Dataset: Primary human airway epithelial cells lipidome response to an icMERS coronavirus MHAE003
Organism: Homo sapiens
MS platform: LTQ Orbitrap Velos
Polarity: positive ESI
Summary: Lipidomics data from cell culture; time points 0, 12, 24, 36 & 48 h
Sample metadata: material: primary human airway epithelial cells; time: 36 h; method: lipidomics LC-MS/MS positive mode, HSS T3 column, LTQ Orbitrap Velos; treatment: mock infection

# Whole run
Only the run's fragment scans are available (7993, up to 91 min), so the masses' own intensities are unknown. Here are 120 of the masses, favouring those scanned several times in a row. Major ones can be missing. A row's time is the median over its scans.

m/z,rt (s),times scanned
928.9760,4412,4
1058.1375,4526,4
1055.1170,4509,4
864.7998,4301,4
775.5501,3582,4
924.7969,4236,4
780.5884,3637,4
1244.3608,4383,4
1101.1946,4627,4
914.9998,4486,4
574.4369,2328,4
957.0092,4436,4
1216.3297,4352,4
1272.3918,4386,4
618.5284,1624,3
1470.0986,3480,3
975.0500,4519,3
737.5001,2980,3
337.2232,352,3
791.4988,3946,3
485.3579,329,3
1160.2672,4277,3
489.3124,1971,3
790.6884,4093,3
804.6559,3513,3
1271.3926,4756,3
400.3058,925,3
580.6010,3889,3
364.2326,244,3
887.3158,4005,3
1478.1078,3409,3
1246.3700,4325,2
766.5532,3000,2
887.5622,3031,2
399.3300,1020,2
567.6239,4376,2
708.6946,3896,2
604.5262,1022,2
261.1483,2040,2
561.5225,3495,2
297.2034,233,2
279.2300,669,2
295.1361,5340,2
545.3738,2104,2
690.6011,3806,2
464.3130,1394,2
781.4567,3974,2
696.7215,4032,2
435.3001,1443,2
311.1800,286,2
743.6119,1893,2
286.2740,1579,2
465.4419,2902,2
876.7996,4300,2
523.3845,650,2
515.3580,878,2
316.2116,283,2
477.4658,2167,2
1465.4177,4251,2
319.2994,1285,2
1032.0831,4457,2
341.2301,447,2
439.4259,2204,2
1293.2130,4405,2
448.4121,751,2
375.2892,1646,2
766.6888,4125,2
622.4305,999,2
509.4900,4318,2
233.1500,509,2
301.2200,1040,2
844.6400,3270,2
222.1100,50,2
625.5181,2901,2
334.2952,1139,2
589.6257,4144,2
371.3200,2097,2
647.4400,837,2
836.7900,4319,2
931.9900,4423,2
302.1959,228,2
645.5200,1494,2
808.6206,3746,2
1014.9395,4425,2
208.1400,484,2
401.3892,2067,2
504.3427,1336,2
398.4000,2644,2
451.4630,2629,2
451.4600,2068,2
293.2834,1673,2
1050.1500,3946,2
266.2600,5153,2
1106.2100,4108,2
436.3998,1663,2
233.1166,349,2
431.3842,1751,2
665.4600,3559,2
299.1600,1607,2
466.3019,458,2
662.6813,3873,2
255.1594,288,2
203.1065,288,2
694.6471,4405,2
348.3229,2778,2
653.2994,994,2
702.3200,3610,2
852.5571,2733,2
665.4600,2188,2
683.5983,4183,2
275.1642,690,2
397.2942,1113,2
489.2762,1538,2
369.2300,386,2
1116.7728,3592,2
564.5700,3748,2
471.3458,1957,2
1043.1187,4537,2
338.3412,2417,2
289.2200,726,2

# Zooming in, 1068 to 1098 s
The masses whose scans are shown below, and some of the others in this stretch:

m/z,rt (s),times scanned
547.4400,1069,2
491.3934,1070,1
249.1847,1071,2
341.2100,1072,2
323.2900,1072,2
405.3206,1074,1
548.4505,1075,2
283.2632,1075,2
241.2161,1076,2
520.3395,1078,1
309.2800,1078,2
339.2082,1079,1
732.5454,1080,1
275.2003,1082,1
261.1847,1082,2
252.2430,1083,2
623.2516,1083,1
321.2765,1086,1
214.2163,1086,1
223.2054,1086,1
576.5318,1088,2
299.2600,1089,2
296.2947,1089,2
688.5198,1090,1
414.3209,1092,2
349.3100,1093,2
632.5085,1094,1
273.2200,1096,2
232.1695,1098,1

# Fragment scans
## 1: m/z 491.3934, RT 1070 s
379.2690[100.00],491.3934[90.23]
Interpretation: Ranked ion formulas (unconfirmed): C28H51N4O3+ 0.33.

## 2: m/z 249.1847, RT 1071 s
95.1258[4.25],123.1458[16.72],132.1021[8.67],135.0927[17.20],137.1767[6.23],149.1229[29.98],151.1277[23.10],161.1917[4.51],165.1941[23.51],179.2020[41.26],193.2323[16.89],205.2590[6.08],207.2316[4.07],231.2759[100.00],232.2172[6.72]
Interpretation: The ion is C16H25O2+. This scan alone may not settle the call. Much of the strong signal is not assigned to this ion.

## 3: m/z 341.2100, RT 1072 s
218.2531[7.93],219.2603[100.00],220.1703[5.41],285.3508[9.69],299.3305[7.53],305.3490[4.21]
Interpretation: Ion formula probably C22H29O3+. This scan alone may not settle the call. Much of the strong signal is not assigned to this ion.

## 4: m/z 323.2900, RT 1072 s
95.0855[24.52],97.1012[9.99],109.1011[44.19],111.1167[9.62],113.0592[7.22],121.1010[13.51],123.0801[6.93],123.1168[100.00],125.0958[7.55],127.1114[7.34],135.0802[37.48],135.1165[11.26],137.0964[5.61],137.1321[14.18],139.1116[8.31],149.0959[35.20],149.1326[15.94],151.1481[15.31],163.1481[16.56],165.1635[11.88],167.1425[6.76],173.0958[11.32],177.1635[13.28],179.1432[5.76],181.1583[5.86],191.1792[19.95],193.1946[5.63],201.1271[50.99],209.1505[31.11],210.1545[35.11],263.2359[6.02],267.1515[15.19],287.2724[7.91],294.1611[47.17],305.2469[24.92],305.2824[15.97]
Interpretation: Low-mass fragments fit 123.1168 C9H15+, 121.1010 C9H13+, 111.1167 C8H15+, 109.1011 C8H13+, 97.1012 C7H13+, 95.0855 C7H11+.

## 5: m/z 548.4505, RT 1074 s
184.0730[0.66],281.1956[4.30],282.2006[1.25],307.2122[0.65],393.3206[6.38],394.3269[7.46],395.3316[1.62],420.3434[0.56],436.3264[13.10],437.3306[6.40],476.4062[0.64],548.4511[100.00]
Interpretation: Ranked ion formulas (unconfirmed): C34H62NO2S+ 0.08.

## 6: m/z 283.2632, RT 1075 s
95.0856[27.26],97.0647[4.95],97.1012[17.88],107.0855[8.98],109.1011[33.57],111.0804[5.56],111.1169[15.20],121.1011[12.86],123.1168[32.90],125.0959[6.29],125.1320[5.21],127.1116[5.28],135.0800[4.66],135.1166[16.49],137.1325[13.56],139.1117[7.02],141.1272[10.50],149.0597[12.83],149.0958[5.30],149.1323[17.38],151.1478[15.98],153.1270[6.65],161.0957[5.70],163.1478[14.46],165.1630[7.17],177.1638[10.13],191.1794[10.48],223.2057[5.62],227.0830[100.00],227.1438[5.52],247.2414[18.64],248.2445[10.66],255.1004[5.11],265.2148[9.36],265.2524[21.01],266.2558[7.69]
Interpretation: Likely formula C18H34O2 ([M+H]+, ion C18H35O2+). (p = 0.88).
Peak assignments: m/z 95.0856 C7H11+ (loss of C11H24O2); m/z 97.0647 C6H9O+ (loss of C12H26O); m/z 97.1012 C7H13+ (loss of C11H22O2); m/z 107.0855 C8H11+; m/z 109.1011 C8H13+ (loss of C10H22O2); m/z 111.0804 C7H11O+ (loss of C11H24O); m/z 111.1169 C8H15+ (loss of C10H20O2); m/z 121.1011 C9H13+; m/z 123.1168 C9H15+ (loss of C9H20O2); m/z 125.0959 C8H13O+ (loss of C10H22O); m/z 125.1320 C9H17+ (loss of C9H18O2); m/z 127.1116 C8H15O+ (loss of C10H20O); m/z 135.1166 C10H15+; m/z 137.1325 C10H17+ (loss of C8H18O2); m/z 139.1117 C9H15O+ (loss of C9H20O); m/z 141.1272 C9H17O+ (loss of C9H18O); m/z 149.1323 C11H17+; m/z 151.1478 C11H19+ (loss of C7H16O2); m/z 153.1270 C10H17O+ (loss of C8H18O); m/z 165.1630 C12H21+ (loss of C6H14O2); m/z 223.2057 C15H27O+ (loss of C3H8O); m/z 247.2414 C18H31+ (loss of 2 H2O); m/z 265.2524 C18H33O+ (loss of H2O)

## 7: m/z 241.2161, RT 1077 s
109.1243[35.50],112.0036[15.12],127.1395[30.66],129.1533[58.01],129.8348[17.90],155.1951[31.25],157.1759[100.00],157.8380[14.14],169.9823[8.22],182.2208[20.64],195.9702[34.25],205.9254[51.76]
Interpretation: The ion is C15H29O2+. This scan alone may not settle the call. Much of the strong signal is not assigned to this ion.

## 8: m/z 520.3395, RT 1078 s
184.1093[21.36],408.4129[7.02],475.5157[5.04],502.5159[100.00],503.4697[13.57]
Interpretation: The ion is C26H51NO7P+. This scan alone may not settle the call. Much of the strong signal is not assigned to this ion.

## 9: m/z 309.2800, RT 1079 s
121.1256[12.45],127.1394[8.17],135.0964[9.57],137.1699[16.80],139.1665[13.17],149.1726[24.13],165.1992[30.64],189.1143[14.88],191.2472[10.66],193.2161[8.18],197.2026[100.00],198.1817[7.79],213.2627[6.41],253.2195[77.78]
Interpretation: Ion formula probably C20H37O2+. This scan alone may not settle the call. Much of the strong signal is not assigned to this ion.

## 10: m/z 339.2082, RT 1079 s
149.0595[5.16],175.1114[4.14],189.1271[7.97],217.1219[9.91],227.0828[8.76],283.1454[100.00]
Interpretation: Losses from the precursor: C4H8 to 283.1454. Ranked ion formulas (unconfirmed): C21H27N2O2+ 0.15.

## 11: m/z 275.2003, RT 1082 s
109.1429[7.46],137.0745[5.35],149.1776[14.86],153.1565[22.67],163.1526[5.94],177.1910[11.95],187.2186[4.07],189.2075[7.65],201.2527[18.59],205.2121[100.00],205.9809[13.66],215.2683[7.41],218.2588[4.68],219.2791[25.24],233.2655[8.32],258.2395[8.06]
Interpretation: The ion is C18H27O2+. This scan alone may not settle the call. Much of the strong signal is not assigned to this ion.

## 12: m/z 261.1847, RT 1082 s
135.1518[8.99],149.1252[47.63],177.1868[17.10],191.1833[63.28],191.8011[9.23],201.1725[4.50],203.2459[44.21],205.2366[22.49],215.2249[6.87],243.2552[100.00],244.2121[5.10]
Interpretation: The ion is C17H25O2+. This scan alone may not settle the call. Much of the strong signal is not assigned to this ion.

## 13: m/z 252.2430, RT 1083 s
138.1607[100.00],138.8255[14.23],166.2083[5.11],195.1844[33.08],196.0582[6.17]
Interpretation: The ion is C15H30N3+. This scan alone may not settle the call. Much of the strong signal is not assigned to this ion.

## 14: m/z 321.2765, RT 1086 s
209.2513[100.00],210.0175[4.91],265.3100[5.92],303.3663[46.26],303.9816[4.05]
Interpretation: Ion formula probably C21H37O2+. This scan alone may not settle the call. Much of the strong signal is not assigned to this ion.

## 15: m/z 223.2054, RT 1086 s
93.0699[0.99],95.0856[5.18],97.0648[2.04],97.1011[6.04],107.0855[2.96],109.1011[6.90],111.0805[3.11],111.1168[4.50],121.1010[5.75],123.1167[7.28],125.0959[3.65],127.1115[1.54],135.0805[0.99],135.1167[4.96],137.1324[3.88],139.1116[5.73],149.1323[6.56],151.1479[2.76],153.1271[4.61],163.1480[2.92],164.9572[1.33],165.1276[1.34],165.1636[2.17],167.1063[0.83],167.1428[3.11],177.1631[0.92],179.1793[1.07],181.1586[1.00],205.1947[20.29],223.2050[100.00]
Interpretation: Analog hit: Lactobacillic acid | CCCCCCC1CC1CCCCCCCCCC(=O)O | [M+H-H2O]+ | delta -56.0626 | -C4H8. (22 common, 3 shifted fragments) Ion formula C15H27O+. The link is tentative.
Peak assignments: m/z 93.0699 C7H9+ (loss of C8H18O); m/z 95.0856 C7H11+ (loss of C8H16O); m/z 97.0648 C6H9O+ (loss of C9H18); m/z 97.1011 C7H13+ (loss of C8H14O); m/z 107.0855 C8H11+ (loss of C7H16O); m/z 109.1011 C8H13+ (loss of C7H14O); m/z 111.0805 C7H11O+ (loss of C8H16); m/z 111.1168 C8H15+ (loss of C7H12O); m/z 121.1010 C9H13+ (loss of C6H14O); m/z 123.1167 C9H15+ (loss of C6H12O); m/z 125.0959 C8H13O+ (loss of C7H14); m/z 135.1167 C10H15+ (loss of C5H12O); m/z 137.1324 C10H17+ (loss of C5H10O); m/z 139.1116 C9H15O+ (loss of C6H12); m/z 149.1323 C11H17+ (loss of C4H10O); m/z 151.1479 C11H19+ (loss of C4H8O); m/z 153.1271 C10H17O+ (loss of C5H10); m/z 163.1480 C12H19+ (loss of C3H8O); m/z 165.1636 C12H21+ (loss of C3H6O); m/z 167.1428 C11H19O+ (loss of C4H8); m/z 177.1631 C13H21+ (loss of C2H6O); m/z 179.1793 C13H23+ (loss of C2H4O); m/z 205.1947 C15H25+ (loss of H2O); m/z 223.2050 C15H27O+ precursor

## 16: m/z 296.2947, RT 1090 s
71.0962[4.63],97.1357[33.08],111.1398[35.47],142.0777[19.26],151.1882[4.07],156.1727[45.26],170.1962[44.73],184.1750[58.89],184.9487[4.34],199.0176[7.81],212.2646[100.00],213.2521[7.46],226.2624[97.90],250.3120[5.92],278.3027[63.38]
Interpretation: Ion formula probably C19H38NO+. This scan alone may not settle the call. Much of the strong signal is not assigned to this ion.

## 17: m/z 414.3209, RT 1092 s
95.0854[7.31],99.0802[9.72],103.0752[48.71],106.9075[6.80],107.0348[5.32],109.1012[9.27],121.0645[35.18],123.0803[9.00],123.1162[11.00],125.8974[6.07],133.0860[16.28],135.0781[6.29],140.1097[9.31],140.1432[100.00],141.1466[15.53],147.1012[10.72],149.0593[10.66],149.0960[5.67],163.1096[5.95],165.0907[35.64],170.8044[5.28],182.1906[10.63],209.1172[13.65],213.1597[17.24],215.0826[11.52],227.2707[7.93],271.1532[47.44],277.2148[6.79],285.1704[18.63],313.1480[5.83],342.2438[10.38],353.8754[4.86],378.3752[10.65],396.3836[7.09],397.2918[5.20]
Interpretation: Ion formula probably C23H44NO5+. This scan alone may not settle the call. (p = 0.89).
Peak assignments: m/z 95.0854 C7H11+; m/z 99.0802 C6H11O+; m/z 103.0752 C5H11O2+; m/z 107.0348 C3H7O4+; m/z 109.1012 C8H13+; m/z 121.0645 C8H9O+; m/z 123.0803 C8H11O+; m/z 123.1162 C9H15+; m/z 140.1432 C9H18N+; m/z 147.1012 C7H15O3+; m/z 149.0593 C9H9O2+; m/z 149.0960 C10H13O+; m/z 165.0907 C10H13O2+; m/z 182.1906 C12H24N+; m/z 209.1172 C12H17O3+; m/z 271.1532 C14H23O5+ (loss of C9H21N); m/z 285.1704 C15H25O5+ (loss of C8H19N); m/z 397.2918 C23H41O5+ (loss of NH3)

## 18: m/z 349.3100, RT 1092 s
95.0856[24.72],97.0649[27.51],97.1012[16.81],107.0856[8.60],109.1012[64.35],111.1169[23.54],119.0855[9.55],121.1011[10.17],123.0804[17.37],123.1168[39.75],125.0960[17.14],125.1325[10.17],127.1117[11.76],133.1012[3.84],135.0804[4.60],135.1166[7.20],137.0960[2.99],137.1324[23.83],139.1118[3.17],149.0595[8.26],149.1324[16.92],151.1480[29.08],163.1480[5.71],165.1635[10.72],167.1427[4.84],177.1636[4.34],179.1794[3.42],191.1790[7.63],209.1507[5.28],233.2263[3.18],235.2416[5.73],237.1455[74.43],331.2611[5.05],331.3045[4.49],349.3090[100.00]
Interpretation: The ion is C23H41O2+. (p = 0.97).
Peak assignments: m/z 95.0856 C7H11+; m/z 97.0649 C6H9O+; m/z 97.1012 C7H13+; m/z 107.0856 C8H11+; m/z 109.1012 C8H13+; m/z 111.1169 C8H15+; m/z 119.0855 C9H11+; m/z 121.1011 C9H13+; m/z 123.0804 C8H11O+; m/z 123.1168 C9H15+; m/z 125.0960 C8H13O+; m/z 125.1325 C9H17+; m/z 127.1117 C8H15O+; m/z 133.1012 C10H13+; m/z 135.0804 C9H11O+; m/z 135.1166 C10H15+; m/z 137.0960 C9H13O+; m/z 137.1324 C10H17+; m/z 139.1118 C9H15O+; m/z 149.1324 C11H17+; m/z 151.1480 C11H19+ (loss of C12H22O2); m/z 163.1480 C12H19+ (loss of C11H22O2); m/z 165.1635 C12H21+ (loss of C11H20O2); m/z 167.1427 C11H19O+ (loss of C12H22O); m/z 177.1636 C13H21+ (loss of C10H20O2); m/z 179.1794 C13H23+ (loss of C10H18O2); m/z 191.1790 C14H23+ (loss of C9H18O2); m/z 233.2263 C17H29+ (loss of C6H12O2); m/z 235.2416 C17H31+ (loss of C6H10O2); m/z 349.3090 C23H41O2+ precursor

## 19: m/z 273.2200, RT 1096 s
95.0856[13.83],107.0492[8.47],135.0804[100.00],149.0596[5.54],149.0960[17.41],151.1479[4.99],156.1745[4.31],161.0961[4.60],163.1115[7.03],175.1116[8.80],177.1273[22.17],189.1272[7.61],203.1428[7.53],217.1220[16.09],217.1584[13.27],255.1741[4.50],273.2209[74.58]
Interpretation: Likely formula C19H28O ([M+H]+, ion C19H29O+). (p = 0.84).
Peak assignments: m/z 95.0856 C7H11+ (loss of C12H18O); m/z 107.0492 C7H7O+ (loss of C12H22); m/z 135.0804 C9H11O+ (loss of C10H18); m/z 149.0960 C10H13O+ (loss of C9H16); m/z 151.1479 C11H19+ (loss of C8H10O); m/z 161.0961 C11H13O+ (loss of C8H16); m/z 163.1115 C11H15O+ (loss of C8H14); m/z 175.1116 C12H15O+ (loss of C7H14); m/z 177.1273 C12H17O+ (loss of C7H12); m/z 189.1272 C13H17O+ (loss of C6H12); m/z 203.1428 C14H19O+ (loss of C5H10); m/z 217.1584 C15H21O+ (loss of C4H8); m/z 273.2209 C19H29O+ precursor

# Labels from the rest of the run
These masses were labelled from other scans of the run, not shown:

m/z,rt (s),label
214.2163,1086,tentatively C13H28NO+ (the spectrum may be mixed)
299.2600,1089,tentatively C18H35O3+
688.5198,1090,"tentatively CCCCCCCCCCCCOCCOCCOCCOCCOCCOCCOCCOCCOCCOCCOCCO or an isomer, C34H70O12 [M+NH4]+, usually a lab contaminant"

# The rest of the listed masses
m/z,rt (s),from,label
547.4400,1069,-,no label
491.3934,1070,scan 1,no label
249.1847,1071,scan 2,probably C16H25O2+ (the spectrum may be mixed)
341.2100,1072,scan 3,tentatively C22H29O3+ (the spectrum may be mixed)
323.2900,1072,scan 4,no label
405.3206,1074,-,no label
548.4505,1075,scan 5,no label
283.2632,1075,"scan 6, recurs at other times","probably C18H34O2 [M+H]+ (perhaps background, or a peak's tail)"
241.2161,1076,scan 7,probably C15H29O2+ (the spectrum may be mixed)
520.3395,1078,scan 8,probably C26H51NO7P+ (the spectrum may be mixed)
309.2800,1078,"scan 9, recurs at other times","tentatively C20H37O2+ (the spectrum may be mixed) (perhaps background, or a peak's tail)"
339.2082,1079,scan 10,no label
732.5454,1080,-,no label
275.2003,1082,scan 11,probably C18H27O2+ (the spectrum may be mixed)
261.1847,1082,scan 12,probably C17H25O2+ (the spectrum may be mixed)
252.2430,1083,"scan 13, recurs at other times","probably C15H30N3+ (the spectrum may be mixed) (perhaps background, or a peak's tail)"
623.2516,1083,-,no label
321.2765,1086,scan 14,tentatively C21H37O2+ (the spectrum may be mixed)
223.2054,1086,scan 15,C15H27O+
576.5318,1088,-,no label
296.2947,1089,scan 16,tentatively C19H38NO+ (the spectrum may be mixed)
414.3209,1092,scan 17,tentatively C23H44NO5+
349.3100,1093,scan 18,C23H41O2+
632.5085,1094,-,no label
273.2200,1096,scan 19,probably C19H28O [M+H]+
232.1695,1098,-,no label